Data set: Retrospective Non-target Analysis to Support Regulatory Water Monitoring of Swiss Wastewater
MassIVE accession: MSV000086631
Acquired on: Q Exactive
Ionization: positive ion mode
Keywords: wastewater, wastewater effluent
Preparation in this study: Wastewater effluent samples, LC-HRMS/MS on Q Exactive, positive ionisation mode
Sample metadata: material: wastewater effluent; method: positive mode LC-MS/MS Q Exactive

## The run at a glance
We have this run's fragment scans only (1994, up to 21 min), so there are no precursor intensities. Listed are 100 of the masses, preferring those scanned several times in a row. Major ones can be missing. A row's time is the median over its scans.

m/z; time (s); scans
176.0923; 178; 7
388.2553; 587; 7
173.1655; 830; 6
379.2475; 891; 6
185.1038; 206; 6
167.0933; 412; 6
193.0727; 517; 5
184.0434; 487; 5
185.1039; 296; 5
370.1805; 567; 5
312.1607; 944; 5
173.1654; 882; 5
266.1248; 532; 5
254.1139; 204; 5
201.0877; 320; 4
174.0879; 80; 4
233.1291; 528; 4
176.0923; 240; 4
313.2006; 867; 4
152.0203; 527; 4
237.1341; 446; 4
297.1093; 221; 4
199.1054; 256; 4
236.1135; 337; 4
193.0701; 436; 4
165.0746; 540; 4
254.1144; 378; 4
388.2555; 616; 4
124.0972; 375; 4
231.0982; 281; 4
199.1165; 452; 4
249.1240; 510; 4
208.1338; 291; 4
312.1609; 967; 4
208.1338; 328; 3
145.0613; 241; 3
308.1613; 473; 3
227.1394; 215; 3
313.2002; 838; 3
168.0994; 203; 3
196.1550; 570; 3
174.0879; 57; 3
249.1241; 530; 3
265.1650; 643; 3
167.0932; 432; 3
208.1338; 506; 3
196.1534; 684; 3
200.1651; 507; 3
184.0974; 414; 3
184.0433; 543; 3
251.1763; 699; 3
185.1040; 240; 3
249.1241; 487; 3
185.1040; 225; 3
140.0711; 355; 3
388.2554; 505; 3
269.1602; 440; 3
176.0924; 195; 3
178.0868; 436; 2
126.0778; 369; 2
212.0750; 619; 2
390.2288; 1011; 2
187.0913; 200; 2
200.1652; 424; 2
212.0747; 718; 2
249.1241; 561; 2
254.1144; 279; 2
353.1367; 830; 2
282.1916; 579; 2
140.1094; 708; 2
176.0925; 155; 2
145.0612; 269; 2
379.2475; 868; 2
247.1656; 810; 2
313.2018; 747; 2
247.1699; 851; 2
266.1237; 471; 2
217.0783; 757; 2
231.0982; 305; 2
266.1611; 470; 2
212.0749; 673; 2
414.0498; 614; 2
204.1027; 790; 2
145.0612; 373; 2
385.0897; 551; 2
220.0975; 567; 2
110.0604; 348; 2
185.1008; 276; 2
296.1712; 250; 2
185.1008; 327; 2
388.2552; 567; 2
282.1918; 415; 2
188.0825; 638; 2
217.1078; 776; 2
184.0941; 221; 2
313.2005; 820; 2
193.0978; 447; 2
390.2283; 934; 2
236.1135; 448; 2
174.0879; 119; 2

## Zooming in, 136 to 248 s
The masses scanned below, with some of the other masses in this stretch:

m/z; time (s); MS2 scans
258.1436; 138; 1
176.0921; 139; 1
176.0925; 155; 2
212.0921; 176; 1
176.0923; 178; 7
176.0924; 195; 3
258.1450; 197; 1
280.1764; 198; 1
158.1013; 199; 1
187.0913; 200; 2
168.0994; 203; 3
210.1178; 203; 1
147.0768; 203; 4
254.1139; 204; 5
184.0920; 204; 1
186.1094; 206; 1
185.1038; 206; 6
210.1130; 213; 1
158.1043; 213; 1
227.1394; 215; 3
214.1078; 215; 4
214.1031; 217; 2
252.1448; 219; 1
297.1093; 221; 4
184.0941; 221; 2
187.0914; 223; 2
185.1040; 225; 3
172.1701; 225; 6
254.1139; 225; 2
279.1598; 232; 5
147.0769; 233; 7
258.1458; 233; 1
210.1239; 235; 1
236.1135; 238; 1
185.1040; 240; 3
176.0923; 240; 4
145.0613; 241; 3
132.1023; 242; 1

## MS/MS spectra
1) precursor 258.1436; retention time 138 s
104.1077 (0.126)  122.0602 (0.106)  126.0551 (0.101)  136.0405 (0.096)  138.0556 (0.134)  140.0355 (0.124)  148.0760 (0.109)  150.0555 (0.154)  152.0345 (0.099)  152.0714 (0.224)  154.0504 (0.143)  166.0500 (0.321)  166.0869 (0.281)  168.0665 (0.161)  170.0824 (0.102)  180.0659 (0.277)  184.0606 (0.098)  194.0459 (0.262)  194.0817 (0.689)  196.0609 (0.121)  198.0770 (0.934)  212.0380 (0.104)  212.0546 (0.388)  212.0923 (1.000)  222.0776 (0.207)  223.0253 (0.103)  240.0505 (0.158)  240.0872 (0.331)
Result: Low-mass fragments fit 166.0869 C9H12NO2+, 154.0504 C7H8NO3+, 138.0556 C7H8NO2+, 126.0551 C6H8NO2+, 122.0602 C7H8NO+, 104.1077 C5H14NO+. No formula scored well. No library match.

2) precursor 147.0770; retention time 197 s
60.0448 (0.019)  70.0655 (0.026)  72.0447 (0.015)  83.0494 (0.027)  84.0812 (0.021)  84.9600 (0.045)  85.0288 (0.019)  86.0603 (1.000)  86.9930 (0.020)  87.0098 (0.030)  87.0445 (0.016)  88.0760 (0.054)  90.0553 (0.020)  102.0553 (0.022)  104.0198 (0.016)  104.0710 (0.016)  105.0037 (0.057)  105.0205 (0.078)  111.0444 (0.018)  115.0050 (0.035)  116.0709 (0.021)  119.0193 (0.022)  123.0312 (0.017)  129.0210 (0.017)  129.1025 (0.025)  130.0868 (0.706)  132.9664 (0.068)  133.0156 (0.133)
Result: C5H11N2O3+; most likely C5H10N2O3 as [M+H]+. No structure assigned.
Peak assignments: 88.0760 C4H10NO+ (CHNO2 lost); 86.0603 C4H8NO+ (CH3NO2 lost)

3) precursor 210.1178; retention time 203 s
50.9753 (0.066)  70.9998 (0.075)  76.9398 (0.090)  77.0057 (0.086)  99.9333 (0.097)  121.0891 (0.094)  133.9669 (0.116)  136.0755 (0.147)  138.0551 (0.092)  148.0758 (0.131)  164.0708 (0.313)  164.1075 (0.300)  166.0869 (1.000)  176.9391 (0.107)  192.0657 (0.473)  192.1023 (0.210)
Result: No formula scored well. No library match.

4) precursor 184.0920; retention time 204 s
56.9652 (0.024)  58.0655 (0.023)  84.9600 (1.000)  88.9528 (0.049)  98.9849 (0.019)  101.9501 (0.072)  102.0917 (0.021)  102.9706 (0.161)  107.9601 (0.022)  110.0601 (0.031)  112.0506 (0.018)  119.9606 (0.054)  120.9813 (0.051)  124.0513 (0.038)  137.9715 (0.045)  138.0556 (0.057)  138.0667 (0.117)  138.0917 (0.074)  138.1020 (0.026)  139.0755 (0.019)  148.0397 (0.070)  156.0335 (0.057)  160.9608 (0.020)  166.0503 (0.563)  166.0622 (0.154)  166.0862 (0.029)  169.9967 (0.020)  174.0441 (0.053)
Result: No formula scored well. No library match.

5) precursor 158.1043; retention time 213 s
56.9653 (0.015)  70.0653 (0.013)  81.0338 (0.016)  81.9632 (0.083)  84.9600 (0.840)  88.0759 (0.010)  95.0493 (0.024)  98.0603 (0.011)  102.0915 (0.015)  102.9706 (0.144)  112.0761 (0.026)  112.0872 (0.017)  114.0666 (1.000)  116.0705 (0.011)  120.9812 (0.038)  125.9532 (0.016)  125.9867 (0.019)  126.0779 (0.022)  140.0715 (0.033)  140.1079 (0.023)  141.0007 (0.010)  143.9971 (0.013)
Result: C5H12N5O+; most likely C5H11N5O as [M+H]+. No structure assigned. This scan alone may not settle the call.
Peak assignments: 114.0666 C4H8N3O+ (CH4N2 lost)

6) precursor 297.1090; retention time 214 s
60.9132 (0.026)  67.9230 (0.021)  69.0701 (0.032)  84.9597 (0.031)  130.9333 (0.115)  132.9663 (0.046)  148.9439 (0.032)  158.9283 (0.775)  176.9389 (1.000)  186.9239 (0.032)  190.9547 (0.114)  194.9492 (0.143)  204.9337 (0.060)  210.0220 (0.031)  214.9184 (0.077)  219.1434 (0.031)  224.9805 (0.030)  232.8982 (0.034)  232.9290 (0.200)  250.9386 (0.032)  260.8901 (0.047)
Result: Likely inorganic or metal-containing ion.

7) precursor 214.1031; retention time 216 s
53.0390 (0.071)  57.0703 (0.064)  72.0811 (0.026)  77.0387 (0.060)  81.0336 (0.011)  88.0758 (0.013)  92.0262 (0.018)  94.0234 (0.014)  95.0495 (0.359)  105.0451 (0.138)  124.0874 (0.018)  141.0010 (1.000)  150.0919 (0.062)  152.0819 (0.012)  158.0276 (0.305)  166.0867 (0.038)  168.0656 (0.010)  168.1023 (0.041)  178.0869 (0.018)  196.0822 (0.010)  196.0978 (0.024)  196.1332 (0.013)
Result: Low-mass fragments fit 150.0919 C9H12NO+, 95.0495 C6H7O+, 57.0703 C4H9+, 53.0390 C4H5+. No formula scored well. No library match.

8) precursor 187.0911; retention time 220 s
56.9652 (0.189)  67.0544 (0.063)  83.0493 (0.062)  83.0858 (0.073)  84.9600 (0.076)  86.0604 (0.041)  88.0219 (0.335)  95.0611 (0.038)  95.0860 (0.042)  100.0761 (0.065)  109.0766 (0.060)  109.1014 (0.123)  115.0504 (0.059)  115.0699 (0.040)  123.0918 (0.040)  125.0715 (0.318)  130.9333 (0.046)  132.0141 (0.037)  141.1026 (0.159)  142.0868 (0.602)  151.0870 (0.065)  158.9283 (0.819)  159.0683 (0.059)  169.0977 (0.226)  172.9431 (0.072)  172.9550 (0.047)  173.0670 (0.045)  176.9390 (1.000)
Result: Low-mass fragments fit 141.1026 C7H13N2O+, 125.0715 C6H9N2O+, 109.1014 C8H13+, 109.0766 C6H9N2+, 100.0761 C5H10NO+, 83.0858 C6H11+, 83.0493 C5H7O+, 67.0544 C5H7+. No formula scored well. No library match.

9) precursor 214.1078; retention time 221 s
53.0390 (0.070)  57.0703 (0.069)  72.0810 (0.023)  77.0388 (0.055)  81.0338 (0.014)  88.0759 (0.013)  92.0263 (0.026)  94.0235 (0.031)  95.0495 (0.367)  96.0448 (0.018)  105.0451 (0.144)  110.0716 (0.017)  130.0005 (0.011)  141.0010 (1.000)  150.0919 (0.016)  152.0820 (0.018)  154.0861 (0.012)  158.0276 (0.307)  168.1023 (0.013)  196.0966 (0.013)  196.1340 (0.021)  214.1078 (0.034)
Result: Tentative composition C10H16NO4+. The call may need more than this one scan. Much of the strong signal is not assigned to this ion.

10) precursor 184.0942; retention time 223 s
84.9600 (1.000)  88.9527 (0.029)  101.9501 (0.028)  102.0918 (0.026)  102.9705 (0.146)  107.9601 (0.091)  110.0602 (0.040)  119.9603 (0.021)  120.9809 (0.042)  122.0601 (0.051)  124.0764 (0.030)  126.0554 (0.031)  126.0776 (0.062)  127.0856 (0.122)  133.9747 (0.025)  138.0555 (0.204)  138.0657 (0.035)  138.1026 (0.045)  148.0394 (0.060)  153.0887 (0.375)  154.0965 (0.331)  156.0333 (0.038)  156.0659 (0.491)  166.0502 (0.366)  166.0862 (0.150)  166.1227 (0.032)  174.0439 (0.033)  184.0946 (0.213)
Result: Low-mass fragments fit 138.0555 C7H8NO2+. No formula scored well. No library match.

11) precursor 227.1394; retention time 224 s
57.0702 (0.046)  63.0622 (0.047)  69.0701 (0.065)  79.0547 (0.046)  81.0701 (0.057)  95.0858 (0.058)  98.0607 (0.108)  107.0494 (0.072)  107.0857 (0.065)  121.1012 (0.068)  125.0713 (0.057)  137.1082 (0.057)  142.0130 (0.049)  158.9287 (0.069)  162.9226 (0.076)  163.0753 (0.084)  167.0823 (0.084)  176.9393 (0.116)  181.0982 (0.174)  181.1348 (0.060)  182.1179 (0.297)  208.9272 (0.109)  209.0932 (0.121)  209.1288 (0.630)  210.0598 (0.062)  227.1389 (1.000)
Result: C11H19N2O3+; most likely C11H18N2O3 as [M+H]+. No structure assigned.
Peak assignments: 227.1389 C11H19N2O3+ (precursor); 209.1288 C11H17N2O2+ (H2O lost); 182.1179 C10H16NO2+ (CH3NO lost); 181.1348 C10H17N2O+ (CH2O2 lost); 181.0982 C9H13N2O2+ (C2H6O lost); 167.0823 C8H11N2O2+ (C3H8O lost); 163.0753 C10H11O2+; 137.1082 C8H13N2+ (C3H6O3 lost); 125.0713 C6H9N2O+; 121.1012 C9H13+; 107.0857 C8H11+; 107.0494 C7H7O+; 98.0607 C5H8NO+; 95.0858 C7H11+; 81.0701 C6H9+; 79.0547 C6H7+; 69.0701 C5H9+; 57.0702 C4H9+
Structure candidates for C11H18N2O3 [M+H]+, most likely first: Amobarbital, CCC1(CCC(C)C)C(=O)N=C(O)NC1=O (16%); pentobarbital, CCCC(C)C1(CC)C(=O)NC(=O)NC1=O (5%); O=C(O)CCCCC1CCC2NC(=O)NC12 (5%); something else (74%)

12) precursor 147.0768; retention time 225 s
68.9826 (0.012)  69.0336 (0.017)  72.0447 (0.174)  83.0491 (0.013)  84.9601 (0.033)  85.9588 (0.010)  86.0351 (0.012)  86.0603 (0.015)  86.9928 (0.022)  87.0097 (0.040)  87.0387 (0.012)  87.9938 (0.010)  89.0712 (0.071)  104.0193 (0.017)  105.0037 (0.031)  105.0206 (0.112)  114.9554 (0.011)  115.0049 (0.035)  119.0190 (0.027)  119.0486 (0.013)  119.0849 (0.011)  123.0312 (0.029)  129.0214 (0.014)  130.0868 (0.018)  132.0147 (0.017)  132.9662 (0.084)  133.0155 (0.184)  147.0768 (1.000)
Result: C5H11N2O3+; most likely C5H10N2O3 as [M+H]+. No structure assigned.

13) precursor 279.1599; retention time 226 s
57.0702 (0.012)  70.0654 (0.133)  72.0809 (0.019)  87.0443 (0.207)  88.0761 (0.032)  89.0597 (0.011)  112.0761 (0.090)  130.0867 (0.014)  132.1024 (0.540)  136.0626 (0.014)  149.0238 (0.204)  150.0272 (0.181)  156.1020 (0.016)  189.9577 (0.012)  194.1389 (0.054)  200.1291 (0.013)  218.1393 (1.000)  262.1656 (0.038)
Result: Low-mass fragments fit 132.1024 C6H14NO2+, 112.0761 C6H10NO+, 87.0443 C4H7O2+, 70.0654 C4H8N+. No formula scored well. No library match.

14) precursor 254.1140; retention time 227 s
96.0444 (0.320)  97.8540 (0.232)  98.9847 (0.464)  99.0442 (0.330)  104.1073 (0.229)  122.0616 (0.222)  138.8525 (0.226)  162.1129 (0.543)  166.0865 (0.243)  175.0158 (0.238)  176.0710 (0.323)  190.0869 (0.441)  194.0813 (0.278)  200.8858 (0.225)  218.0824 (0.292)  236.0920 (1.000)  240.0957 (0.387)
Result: Low-mass fragments fit 162.1129 C7H16NO3+, 104.1073 C5H14NO+, 99.0442 C5H7O2+, 96.0444 C5H6NO+. Possible markers: 104.1073 (choline). No formula scored well. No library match.

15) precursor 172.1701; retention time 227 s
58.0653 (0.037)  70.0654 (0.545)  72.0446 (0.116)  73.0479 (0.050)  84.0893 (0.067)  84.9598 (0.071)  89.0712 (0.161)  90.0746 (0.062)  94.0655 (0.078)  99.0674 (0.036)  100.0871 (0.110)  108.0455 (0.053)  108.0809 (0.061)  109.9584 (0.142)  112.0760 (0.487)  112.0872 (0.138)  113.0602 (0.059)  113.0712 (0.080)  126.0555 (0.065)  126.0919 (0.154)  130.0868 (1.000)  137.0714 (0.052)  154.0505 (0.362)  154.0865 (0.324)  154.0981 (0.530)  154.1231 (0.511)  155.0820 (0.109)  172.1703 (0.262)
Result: C10H22NO+; most likely C10H21NO as [M+H]+. No structure assigned.

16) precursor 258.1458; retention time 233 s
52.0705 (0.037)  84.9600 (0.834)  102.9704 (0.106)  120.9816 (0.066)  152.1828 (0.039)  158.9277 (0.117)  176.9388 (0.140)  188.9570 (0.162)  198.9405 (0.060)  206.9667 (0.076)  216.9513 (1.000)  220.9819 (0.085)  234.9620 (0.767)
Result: Likely inorganic or metal-containing ion.

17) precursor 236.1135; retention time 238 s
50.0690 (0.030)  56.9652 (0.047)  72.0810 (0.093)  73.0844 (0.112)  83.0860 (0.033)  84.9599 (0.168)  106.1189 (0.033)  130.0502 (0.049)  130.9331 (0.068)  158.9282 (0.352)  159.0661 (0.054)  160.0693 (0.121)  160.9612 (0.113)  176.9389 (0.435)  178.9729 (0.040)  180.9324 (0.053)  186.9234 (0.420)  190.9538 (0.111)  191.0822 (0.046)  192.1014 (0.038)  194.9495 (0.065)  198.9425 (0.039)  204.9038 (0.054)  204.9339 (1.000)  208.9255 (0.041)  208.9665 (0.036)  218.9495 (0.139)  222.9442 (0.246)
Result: Likely inorganic or metal-containing ion.

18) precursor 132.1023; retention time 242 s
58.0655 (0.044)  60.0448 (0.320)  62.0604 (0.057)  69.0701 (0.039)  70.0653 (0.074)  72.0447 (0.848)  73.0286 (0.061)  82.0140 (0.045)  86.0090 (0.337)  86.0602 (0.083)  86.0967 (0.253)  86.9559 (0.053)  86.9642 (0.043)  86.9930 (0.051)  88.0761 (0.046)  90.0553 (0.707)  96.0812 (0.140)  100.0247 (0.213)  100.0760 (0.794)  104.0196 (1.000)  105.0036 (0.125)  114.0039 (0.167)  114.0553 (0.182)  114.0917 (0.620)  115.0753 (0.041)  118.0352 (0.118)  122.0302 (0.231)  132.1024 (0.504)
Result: C6H14NO2+; most likely C6H13NO2 as [M+H]+. No structure assigned.
Peak assignments: 132.1024 C6H14NO2+ (precursor); 115.0753 C6H11O2+ (NH3 lost); 114.0917 C6H12NO+ (H2O lost); 100.0760 C5H10NO+ (CH4O lost); 96.0812 C6H10N+ (2 H2O lost); 90.0553 C3H8NO2+ (C3H6 lost); 88.0761 C4H10NO+ (C2H4O lost); 86.0967 C5H12N+ (CH2O2 lost); 86.0602 C4H8NO+ (C2H6O lost); 73.0286 C3H5O2+ (C3H9N lost); 72.0447 C3H6NO+ (C3H8O lost); 70.0653 C4H8N+ (C2H6O2 lost); 62.0604 C2H8NO+ (C4H6O lost); 60.0448 C2H6NO+ (C4H8O lost); 58.0655 C3H8N+ (C3H6O2 lost)

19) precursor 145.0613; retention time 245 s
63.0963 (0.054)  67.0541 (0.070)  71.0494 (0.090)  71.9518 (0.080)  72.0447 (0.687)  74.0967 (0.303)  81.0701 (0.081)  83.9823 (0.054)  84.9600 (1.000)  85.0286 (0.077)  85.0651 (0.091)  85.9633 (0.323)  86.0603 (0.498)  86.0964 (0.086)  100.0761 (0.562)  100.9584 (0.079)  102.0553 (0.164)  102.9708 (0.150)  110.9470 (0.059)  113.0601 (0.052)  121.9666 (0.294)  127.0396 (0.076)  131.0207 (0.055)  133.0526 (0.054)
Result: Tentative composition C5H9N2O3+. This scan alone may not settle the call. Much of the strong signal is not assigned to this ion.

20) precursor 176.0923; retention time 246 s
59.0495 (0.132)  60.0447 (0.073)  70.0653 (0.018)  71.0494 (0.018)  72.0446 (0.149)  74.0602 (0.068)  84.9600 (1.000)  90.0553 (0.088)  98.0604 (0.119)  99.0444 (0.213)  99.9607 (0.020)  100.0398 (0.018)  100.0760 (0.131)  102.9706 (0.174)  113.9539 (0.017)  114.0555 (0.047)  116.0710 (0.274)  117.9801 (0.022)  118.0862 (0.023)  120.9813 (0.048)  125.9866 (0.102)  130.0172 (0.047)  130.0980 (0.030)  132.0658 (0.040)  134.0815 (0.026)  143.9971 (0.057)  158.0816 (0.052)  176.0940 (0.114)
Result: Tentative composition C7H14NO4+.

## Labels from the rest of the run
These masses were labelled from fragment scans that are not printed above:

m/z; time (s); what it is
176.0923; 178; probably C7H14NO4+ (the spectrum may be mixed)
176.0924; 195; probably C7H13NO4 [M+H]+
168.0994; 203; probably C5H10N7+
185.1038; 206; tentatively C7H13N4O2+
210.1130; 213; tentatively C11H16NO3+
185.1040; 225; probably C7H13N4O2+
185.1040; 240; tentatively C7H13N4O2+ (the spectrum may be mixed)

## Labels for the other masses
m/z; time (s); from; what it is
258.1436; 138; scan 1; unassigned
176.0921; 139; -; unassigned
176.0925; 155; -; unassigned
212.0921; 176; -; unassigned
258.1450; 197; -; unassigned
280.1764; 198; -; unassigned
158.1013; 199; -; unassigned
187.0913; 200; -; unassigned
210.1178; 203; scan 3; unassigned
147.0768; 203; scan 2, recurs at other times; probably C5H10N2O3 [M+H]+ (perhaps background, or a peak's tail)
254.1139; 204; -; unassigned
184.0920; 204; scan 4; unassigned
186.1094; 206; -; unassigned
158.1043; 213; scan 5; probably C5H11N5O [M+H]+
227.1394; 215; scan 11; probably C11H18N2O3 [M+H]+
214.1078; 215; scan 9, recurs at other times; tentatively C10H16NO4+ (the spectrum may be mixed) (perhaps background, or a peak's tail)
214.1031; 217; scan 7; unassigned
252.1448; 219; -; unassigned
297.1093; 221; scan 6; probably an inorganic or metal-containing ion
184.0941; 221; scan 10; unassigned
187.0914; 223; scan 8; unassigned
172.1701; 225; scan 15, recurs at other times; probably C10H21NO [M+H]+ (perhaps background, or a peak's tail)
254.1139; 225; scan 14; unassigned
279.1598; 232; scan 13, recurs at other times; unassigned (perhaps background, or a peak's tail)
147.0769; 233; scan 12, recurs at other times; probably C5H10N2O3 [M+H]+ (perhaps background, or a peak's tail)
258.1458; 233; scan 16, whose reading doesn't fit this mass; unassigned
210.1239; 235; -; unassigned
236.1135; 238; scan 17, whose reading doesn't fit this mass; unassigned
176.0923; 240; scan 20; tentatively C7H14NO4+
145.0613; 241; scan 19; tentatively C5H9N2O3+ (the spectrum may be mixed)
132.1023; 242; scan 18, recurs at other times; probably C6H13NO2 [M+H]+ (perhaps background, or a peak's tail)